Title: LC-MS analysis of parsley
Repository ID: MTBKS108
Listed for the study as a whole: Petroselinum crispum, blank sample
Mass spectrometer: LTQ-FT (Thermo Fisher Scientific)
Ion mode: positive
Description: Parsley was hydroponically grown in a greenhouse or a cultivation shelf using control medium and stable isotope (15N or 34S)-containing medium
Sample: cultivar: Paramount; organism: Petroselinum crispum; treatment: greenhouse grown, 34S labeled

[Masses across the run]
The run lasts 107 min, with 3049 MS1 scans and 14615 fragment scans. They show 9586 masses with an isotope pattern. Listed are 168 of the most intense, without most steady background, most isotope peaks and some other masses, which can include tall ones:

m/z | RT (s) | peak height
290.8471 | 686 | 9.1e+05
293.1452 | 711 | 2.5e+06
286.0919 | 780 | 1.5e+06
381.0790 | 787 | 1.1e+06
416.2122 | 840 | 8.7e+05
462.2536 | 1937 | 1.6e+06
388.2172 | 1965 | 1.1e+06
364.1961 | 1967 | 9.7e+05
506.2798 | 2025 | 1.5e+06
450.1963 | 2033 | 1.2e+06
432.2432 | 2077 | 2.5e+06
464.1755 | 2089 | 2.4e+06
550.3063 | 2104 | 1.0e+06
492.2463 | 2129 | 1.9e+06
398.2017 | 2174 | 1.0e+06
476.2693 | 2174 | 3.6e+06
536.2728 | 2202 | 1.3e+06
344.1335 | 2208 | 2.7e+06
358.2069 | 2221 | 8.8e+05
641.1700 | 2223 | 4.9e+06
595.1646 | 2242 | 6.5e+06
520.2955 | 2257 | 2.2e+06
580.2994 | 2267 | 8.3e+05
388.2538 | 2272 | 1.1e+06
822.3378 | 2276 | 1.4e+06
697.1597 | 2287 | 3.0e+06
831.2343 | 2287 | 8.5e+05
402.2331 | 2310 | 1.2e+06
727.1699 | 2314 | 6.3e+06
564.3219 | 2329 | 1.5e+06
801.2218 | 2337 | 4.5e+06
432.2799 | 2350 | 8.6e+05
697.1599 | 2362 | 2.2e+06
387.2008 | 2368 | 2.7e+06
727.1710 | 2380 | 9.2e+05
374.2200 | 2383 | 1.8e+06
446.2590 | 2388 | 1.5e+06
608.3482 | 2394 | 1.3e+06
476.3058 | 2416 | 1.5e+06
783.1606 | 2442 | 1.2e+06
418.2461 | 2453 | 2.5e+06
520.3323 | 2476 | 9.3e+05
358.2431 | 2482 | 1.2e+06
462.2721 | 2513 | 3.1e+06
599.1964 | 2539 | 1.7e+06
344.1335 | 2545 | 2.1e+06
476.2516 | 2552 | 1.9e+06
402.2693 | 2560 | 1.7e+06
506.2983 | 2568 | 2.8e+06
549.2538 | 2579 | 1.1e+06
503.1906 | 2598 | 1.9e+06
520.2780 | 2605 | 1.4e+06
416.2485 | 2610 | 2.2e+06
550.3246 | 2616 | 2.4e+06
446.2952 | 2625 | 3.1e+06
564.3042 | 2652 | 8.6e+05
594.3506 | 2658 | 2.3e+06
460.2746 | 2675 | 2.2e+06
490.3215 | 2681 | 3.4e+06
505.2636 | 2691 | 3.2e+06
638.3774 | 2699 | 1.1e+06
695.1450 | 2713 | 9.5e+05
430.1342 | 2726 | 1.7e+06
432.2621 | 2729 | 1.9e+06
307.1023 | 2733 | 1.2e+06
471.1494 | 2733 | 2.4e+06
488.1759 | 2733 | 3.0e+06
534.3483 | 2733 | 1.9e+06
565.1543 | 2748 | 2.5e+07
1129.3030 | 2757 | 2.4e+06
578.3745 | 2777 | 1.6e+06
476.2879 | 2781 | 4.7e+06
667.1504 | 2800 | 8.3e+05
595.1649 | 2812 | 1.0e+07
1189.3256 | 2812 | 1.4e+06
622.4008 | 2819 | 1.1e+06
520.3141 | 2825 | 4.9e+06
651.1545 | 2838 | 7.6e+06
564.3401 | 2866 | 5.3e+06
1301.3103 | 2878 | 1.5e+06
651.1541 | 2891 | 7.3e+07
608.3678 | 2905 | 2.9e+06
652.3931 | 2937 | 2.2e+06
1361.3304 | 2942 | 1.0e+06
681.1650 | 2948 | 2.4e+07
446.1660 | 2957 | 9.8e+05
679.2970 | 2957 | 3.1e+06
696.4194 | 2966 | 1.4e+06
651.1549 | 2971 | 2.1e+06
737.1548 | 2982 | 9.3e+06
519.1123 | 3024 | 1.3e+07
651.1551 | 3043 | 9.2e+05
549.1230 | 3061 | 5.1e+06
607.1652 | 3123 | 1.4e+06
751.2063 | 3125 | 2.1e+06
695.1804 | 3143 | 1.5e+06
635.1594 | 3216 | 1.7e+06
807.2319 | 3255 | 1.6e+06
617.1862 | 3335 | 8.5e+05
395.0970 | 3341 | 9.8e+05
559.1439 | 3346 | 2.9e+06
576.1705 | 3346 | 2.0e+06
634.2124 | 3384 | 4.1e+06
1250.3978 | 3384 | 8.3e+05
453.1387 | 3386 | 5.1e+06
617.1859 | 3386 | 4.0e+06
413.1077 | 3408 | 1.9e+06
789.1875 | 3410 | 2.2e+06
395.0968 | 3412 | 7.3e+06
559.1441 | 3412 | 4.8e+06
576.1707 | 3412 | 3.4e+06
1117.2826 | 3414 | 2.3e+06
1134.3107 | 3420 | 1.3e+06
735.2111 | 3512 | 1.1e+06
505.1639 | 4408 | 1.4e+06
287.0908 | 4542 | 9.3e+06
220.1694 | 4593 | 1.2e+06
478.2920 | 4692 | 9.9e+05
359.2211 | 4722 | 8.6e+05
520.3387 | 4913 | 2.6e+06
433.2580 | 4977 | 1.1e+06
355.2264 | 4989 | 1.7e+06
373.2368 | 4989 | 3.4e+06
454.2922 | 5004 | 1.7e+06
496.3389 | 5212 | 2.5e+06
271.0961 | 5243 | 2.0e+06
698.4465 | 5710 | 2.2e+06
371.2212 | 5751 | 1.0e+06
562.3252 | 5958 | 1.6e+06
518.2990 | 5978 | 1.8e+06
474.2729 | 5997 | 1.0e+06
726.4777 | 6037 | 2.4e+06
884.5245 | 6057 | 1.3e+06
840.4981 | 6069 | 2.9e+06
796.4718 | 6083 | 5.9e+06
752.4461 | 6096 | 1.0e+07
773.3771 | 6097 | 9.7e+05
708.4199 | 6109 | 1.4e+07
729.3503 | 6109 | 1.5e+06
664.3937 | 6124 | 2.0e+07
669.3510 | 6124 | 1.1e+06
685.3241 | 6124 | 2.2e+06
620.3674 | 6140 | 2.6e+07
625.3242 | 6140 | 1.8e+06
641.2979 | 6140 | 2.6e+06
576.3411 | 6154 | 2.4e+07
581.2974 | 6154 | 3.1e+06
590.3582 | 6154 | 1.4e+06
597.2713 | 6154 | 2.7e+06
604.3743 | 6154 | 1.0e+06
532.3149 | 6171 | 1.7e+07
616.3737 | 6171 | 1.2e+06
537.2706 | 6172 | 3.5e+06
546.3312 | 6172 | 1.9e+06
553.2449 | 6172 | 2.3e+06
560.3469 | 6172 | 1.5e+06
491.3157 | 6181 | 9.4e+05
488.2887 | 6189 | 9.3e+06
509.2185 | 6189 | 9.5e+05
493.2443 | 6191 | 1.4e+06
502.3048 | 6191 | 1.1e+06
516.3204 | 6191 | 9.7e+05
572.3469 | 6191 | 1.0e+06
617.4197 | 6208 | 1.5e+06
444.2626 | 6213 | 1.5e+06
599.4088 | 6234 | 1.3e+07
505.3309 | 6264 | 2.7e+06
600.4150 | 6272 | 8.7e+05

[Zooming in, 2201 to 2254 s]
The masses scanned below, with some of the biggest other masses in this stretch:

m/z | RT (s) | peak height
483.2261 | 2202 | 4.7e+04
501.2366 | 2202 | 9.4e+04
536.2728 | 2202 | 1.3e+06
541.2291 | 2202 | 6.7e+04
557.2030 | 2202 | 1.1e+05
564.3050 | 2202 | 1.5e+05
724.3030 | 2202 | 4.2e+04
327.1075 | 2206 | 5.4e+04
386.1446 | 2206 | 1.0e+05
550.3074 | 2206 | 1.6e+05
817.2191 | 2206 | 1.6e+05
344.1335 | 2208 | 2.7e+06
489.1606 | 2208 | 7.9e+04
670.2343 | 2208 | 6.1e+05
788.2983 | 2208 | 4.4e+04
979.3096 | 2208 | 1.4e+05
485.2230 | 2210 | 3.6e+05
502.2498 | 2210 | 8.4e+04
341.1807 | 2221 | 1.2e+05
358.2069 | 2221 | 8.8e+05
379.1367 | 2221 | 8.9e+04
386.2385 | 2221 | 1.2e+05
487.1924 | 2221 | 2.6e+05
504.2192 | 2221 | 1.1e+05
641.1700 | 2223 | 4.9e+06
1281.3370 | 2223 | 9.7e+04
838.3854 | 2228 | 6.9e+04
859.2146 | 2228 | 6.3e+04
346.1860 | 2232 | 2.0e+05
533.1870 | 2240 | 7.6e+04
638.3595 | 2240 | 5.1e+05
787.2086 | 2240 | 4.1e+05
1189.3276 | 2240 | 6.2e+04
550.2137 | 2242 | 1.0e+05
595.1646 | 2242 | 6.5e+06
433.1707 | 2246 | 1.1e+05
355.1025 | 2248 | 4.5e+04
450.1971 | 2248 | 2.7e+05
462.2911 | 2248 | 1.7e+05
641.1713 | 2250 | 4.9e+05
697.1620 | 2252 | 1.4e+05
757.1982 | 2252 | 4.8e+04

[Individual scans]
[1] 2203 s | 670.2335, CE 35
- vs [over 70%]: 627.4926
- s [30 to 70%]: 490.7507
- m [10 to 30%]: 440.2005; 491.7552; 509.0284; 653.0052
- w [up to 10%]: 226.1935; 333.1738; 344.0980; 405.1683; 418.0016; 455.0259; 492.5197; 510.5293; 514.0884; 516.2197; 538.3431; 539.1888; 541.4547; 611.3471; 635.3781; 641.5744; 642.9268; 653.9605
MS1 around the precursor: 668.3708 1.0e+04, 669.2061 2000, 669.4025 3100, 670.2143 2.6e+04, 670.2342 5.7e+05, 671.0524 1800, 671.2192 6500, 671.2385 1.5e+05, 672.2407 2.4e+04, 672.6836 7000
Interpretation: The ion is C30H40NO16+. Another ion of the same compound would help confirm this. Much of the strong signal is not assigned to this ion.

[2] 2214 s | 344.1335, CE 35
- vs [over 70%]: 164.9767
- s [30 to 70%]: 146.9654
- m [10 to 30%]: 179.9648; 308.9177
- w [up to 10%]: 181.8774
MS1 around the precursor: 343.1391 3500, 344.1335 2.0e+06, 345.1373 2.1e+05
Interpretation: The ion is C15H22NO8+. This scan alone may not settle the call. Much of the strong signal is not assigned to this ion.

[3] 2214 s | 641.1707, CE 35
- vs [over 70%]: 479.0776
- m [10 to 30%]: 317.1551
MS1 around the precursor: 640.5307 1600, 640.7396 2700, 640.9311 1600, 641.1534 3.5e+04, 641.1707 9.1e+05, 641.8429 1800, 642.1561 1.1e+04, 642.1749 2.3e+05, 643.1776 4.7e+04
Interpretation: Tentative composition C28H33O17+. This scan alone may not settle the call.

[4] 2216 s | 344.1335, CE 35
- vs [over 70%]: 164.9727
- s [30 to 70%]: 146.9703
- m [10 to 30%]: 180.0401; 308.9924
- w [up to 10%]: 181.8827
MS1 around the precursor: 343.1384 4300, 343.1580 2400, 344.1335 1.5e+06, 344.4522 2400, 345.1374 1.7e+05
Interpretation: The ion is C15H22NO8+. This scan alone may not settle the call. Much of the strong signal is not assigned to this ion.

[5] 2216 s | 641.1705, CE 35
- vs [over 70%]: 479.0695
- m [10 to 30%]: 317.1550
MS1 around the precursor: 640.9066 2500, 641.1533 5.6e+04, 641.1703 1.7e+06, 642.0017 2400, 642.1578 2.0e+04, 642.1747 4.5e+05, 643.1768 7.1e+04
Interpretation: Tentative composition C28H33O17+. This scan alone may not settle the call.

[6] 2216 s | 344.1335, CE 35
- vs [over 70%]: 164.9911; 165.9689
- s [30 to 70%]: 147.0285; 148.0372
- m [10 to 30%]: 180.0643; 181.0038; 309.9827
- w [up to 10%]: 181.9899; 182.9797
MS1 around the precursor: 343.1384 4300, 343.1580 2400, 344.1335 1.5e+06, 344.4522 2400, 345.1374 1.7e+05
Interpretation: The ion is C15H22NO8+. Estimated probability 0.98. Likely class: Organooxygen compounds. This scan alone may not settle the call.
Fragment ions: 147.0285 C5H7O5+

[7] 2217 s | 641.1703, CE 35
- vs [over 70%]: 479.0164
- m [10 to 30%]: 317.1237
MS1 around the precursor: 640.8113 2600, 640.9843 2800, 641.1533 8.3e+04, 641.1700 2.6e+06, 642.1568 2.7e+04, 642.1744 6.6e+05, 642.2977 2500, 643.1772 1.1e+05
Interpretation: Tentative composition C28H33O17+. This scan alone may not settle the call. Much of the strong signal is not assigned to this ion.

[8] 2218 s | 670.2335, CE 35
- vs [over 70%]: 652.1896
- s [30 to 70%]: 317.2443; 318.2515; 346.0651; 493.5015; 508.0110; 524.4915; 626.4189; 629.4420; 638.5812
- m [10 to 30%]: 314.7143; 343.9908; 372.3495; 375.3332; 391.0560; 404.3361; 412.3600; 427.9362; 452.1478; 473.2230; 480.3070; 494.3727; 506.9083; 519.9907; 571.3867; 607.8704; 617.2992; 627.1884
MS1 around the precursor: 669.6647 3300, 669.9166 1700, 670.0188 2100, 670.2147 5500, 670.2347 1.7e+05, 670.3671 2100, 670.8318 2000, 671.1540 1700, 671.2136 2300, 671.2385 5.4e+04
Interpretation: The ion is C30H40NO16+. Another ion of the same compound would help confirm this. Much of the strong signal is not assigned to this ion.

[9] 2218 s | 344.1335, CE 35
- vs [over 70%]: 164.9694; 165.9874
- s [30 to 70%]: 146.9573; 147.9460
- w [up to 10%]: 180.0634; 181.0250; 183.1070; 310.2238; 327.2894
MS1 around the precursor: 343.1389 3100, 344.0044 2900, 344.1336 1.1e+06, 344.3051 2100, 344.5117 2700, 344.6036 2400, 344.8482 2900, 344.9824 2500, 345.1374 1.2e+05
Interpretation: The ion is C15H22NO8+. This scan alone may not settle the call. Much of the strong signal is not assigned to this ion.

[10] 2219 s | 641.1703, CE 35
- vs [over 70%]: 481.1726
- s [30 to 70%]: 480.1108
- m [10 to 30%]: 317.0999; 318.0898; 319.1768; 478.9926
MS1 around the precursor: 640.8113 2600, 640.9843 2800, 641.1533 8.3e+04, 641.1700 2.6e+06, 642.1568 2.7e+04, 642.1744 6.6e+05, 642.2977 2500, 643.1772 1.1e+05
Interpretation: [M+H]+ of C28H32O17; probably Isorhamnetin-3,7-di-O-glucoside, COc1cc(-c2oc3cc(OC4OC(CO)C(O)C(O)C4O)cc(O)c3c(=O)c2OC2OC(CO)C(O)C(O)C2O)ccc1O or a near isomer. Estimated probability 0.87. Likely class: Flavonoids. This scan alone may not settle the call.
Chance of each structure: 8% Isorhamnetin-3,7-di-O-glucoside, COc1cc(-c2oc3cc(OC4OC(CO)C(O)C(O)C4O)cc(O)c3c(=O)c2OC2OC(CO)C(O)C(O)C2O)ccc1O as [M+H]+ | 3% Pedunculosumoside F, O=c1c(CO)c(-c2ccc(OC3OC(CO)C(O)C(O)C3O)c(O)c2)oc2cc(OC3OC(CO)C(O)C(O)C3O)cc(O)c12 as [M+H]+ | 3% COc1cc(-c2oc3cc(O)cc(O)c3c(=O)c2OC2OC(CO)C(O)C(O)C2O)ccc1OC1OC(CO)C(O)C(O)C1O as [M+H]+ | 3% Petunidin 3,5-O-diglucoside, COc1cc(-c2[o+]c3cc(O)cc(OC4OC(CO)C(O)C(O)C4O)c3cc2OC2OC(CO)C(O)C(O)C2O)cc(O)c1O as [M]+ | 83% something else
Fragment ions: 481.1726 C23H29O11+ | 480.1108 C18H24O15+• | 318.0898 C20H14O4+•

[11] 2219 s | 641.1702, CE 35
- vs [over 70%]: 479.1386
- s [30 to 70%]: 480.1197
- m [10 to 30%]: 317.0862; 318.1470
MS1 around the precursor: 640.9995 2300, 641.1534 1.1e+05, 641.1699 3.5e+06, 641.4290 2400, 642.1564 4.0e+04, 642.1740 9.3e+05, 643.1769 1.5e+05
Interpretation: [M+H]+ of C28H32O17; probably Isorhamnetin-3,7-di-O-glucoside, COc1cc(-c2oc3cc(OC4OC(CO)C(O)C(O)C4O)cc(O)c3c(=O)c2OC2OC(CO)C(O)C(O)C2O)ccc1O or a near isomer. Estimated probability 0.87. Likely class: Flavonoids. This scan alone may not settle the call.
Chance of each structure: 8% Isorhamnetin-3,7-di-O-glucoside, COc1cc(-c2oc3cc(OC4OC(CO)C(O)C(O)C4O)cc(O)c3c(=O)c2OC2OC(CO)C(O)C(O)C2O)ccc1O as [M+H]+ | 3% Pedunculosumoside F, O=c1c(CO)c(-c2ccc(OC3OC(CO)C(O)C(O)C3O)c(O)c2)oc2cc(OC3OC(CO)C(O)C(O)C3O)cc(O)c12 as [M+H]+ | 3% COc1cc(-c2oc3cc(O)cc(O)c3c(=O)c2OC2OC(CO)C(O)C(O)C2O)ccc1OC1OC(CO)C(O)C(O)C1O as [M+H]+ | 3% Petunidin 3,5-O-diglucoside, COc1cc(-c2[o+]c3cc(O)cc(OC4OC(CO)C(O)C(O)C4O)c3cc2OC2OC(CO)C(O)C(O)C2O)cc(O)c1O as [M]+ | 83% something else
Fragment ions: 479.1386 C19H27O14+ | 318.1470 C18H22O5+• | 317.0862 C13H17O9+

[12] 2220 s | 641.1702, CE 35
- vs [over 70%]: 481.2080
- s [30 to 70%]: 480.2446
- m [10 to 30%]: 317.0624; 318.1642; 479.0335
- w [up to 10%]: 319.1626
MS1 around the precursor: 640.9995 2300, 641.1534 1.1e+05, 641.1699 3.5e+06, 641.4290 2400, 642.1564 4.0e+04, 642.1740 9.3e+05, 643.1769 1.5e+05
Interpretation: Tentative composition C28H33O17+. This scan alone may not settle the call.

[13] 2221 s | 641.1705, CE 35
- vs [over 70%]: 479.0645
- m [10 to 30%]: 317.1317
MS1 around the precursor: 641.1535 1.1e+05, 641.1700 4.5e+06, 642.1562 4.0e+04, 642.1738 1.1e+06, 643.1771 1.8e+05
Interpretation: The ion is C28H33O17+. This scan alone may not settle the call.

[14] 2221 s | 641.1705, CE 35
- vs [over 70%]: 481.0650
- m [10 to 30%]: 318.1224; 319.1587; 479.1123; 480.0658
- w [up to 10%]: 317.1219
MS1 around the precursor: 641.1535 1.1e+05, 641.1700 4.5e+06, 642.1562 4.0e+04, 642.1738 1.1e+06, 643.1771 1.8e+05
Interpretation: The ion is C28H33O17+. This scan alone may not settle the call.

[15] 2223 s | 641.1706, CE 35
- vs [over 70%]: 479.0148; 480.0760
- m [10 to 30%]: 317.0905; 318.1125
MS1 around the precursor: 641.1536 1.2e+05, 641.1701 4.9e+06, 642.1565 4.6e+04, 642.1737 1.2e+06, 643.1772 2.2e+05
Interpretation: Tentative composition C28H33O17+. This scan alone may not settle the call.

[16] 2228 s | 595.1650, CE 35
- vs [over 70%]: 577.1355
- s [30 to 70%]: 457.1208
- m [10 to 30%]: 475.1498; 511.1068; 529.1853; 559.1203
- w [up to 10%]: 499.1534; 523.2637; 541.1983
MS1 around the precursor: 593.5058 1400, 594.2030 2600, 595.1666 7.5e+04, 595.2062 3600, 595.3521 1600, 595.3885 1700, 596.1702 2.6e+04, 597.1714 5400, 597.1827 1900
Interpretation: Tentative composition C27H31O15+. This scan alone may not settle the call. Much of the strong signal is not assigned to this ion.

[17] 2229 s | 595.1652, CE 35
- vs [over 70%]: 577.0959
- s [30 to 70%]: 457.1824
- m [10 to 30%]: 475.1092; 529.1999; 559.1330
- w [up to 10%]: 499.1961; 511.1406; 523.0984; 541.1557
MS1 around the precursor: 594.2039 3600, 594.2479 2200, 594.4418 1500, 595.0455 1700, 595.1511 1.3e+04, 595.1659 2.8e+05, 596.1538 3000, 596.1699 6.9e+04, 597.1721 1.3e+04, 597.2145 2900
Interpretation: Tentative composition C27H31O15+. This scan alone may not settle the call. Much of the strong signal is not assigned to this ion.

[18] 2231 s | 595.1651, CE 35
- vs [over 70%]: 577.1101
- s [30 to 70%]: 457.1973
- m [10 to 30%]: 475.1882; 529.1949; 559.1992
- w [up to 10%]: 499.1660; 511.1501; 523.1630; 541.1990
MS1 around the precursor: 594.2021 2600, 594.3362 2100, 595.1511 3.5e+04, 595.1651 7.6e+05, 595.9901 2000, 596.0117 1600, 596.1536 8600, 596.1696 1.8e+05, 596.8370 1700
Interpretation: Tentative composition C27H31O15+. This scan alone may not settle the call. Much of the strong signal is not assigned to this ion.

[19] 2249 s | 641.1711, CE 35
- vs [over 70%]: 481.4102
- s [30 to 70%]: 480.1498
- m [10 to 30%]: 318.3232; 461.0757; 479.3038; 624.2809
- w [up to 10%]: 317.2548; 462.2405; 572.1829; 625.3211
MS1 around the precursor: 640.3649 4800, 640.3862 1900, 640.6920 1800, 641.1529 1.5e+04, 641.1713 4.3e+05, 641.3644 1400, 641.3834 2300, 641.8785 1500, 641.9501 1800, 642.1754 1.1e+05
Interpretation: The ion is C28H33O17+. This scan alone may not settle the call. Much of the strong signal is not assigned to this ion.

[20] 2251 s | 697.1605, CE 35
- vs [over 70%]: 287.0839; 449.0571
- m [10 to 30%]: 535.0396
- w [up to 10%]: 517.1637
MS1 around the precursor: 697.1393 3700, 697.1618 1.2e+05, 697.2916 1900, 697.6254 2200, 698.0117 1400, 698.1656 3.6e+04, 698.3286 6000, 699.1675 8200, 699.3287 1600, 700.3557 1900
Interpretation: The ion is C30H33O19+. This scan alone may not settle the call.

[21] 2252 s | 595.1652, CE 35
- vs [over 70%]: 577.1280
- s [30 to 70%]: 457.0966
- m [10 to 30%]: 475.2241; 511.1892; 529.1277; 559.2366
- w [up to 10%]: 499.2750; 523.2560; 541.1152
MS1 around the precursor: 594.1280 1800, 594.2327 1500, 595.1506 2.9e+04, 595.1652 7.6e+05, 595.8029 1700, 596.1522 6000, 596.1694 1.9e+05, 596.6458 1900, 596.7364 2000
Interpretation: The ion is C27H31O15+. This scan alone may not settle the call. Much of the strong signal is not assigned to this ion.

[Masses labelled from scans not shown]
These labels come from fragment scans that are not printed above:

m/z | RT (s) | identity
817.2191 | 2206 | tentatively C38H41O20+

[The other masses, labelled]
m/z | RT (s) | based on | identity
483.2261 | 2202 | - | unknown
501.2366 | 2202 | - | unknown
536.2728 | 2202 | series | probably a PEG-type polymer or detergent, one of a series 44.026 Da apart in neutral mass
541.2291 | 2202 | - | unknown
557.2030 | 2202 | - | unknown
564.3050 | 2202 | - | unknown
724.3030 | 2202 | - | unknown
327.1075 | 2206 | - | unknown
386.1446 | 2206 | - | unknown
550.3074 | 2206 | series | probably a PEG-type polymer or detergent, one of a series 44.026 Da apart in neutral mass
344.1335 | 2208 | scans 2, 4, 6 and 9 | probably C15H22NO8+ (the spectrum may be mixed)
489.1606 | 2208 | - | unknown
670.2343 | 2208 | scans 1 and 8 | probably C30H40NO16+ (the spectrum may be mixed)
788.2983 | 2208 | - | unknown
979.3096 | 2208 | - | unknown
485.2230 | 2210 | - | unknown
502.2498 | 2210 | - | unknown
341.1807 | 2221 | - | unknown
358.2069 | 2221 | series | probably a PEG-type polymer or detergent, one of a series 44.026 Da apart in neutral mass
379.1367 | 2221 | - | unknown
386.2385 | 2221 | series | probably a PEG-type polymer or detergent, one of a series 44.026 Da apart in neutral mass
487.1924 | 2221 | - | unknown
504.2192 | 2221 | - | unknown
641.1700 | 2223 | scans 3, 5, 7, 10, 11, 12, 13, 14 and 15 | likely Isorhamnetin-3,7-di-O-glucoside or an isomer, C28H32O17 [M+H]+
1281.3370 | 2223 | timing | probably [2M+H]+ of the molecule that gives 641.1700 (likely Isorhamnetin-3,7-di-O-glucoside or an isomer)
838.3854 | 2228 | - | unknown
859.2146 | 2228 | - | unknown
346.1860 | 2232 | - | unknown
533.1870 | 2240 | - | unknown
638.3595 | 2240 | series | probably a PEG-type polymer or detergent, one of a series 44.026 Da apart in neutral mass
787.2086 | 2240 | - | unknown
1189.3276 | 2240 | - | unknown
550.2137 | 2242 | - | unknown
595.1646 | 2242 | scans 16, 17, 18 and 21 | tentatively C27H31O15+ (the spectrum may be mixed)
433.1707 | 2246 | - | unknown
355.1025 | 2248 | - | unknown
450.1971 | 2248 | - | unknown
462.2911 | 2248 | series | probably a PEG-type polymer or detergent, one of a series 44.026 Da apart in neutral mass
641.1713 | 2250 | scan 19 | probably C28H33O17+ (the spectrum may be mixed)
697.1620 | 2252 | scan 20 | probably C30H33O19+
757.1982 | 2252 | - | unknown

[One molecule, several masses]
- At 2223 s, 2 masses probably come from one molecule, likely Isorhamnetin-3,7-di-O-glucoside or an isomer (C28H32O17): 641.1700 [M+H]+ and 1281.3370 [2M+H]+.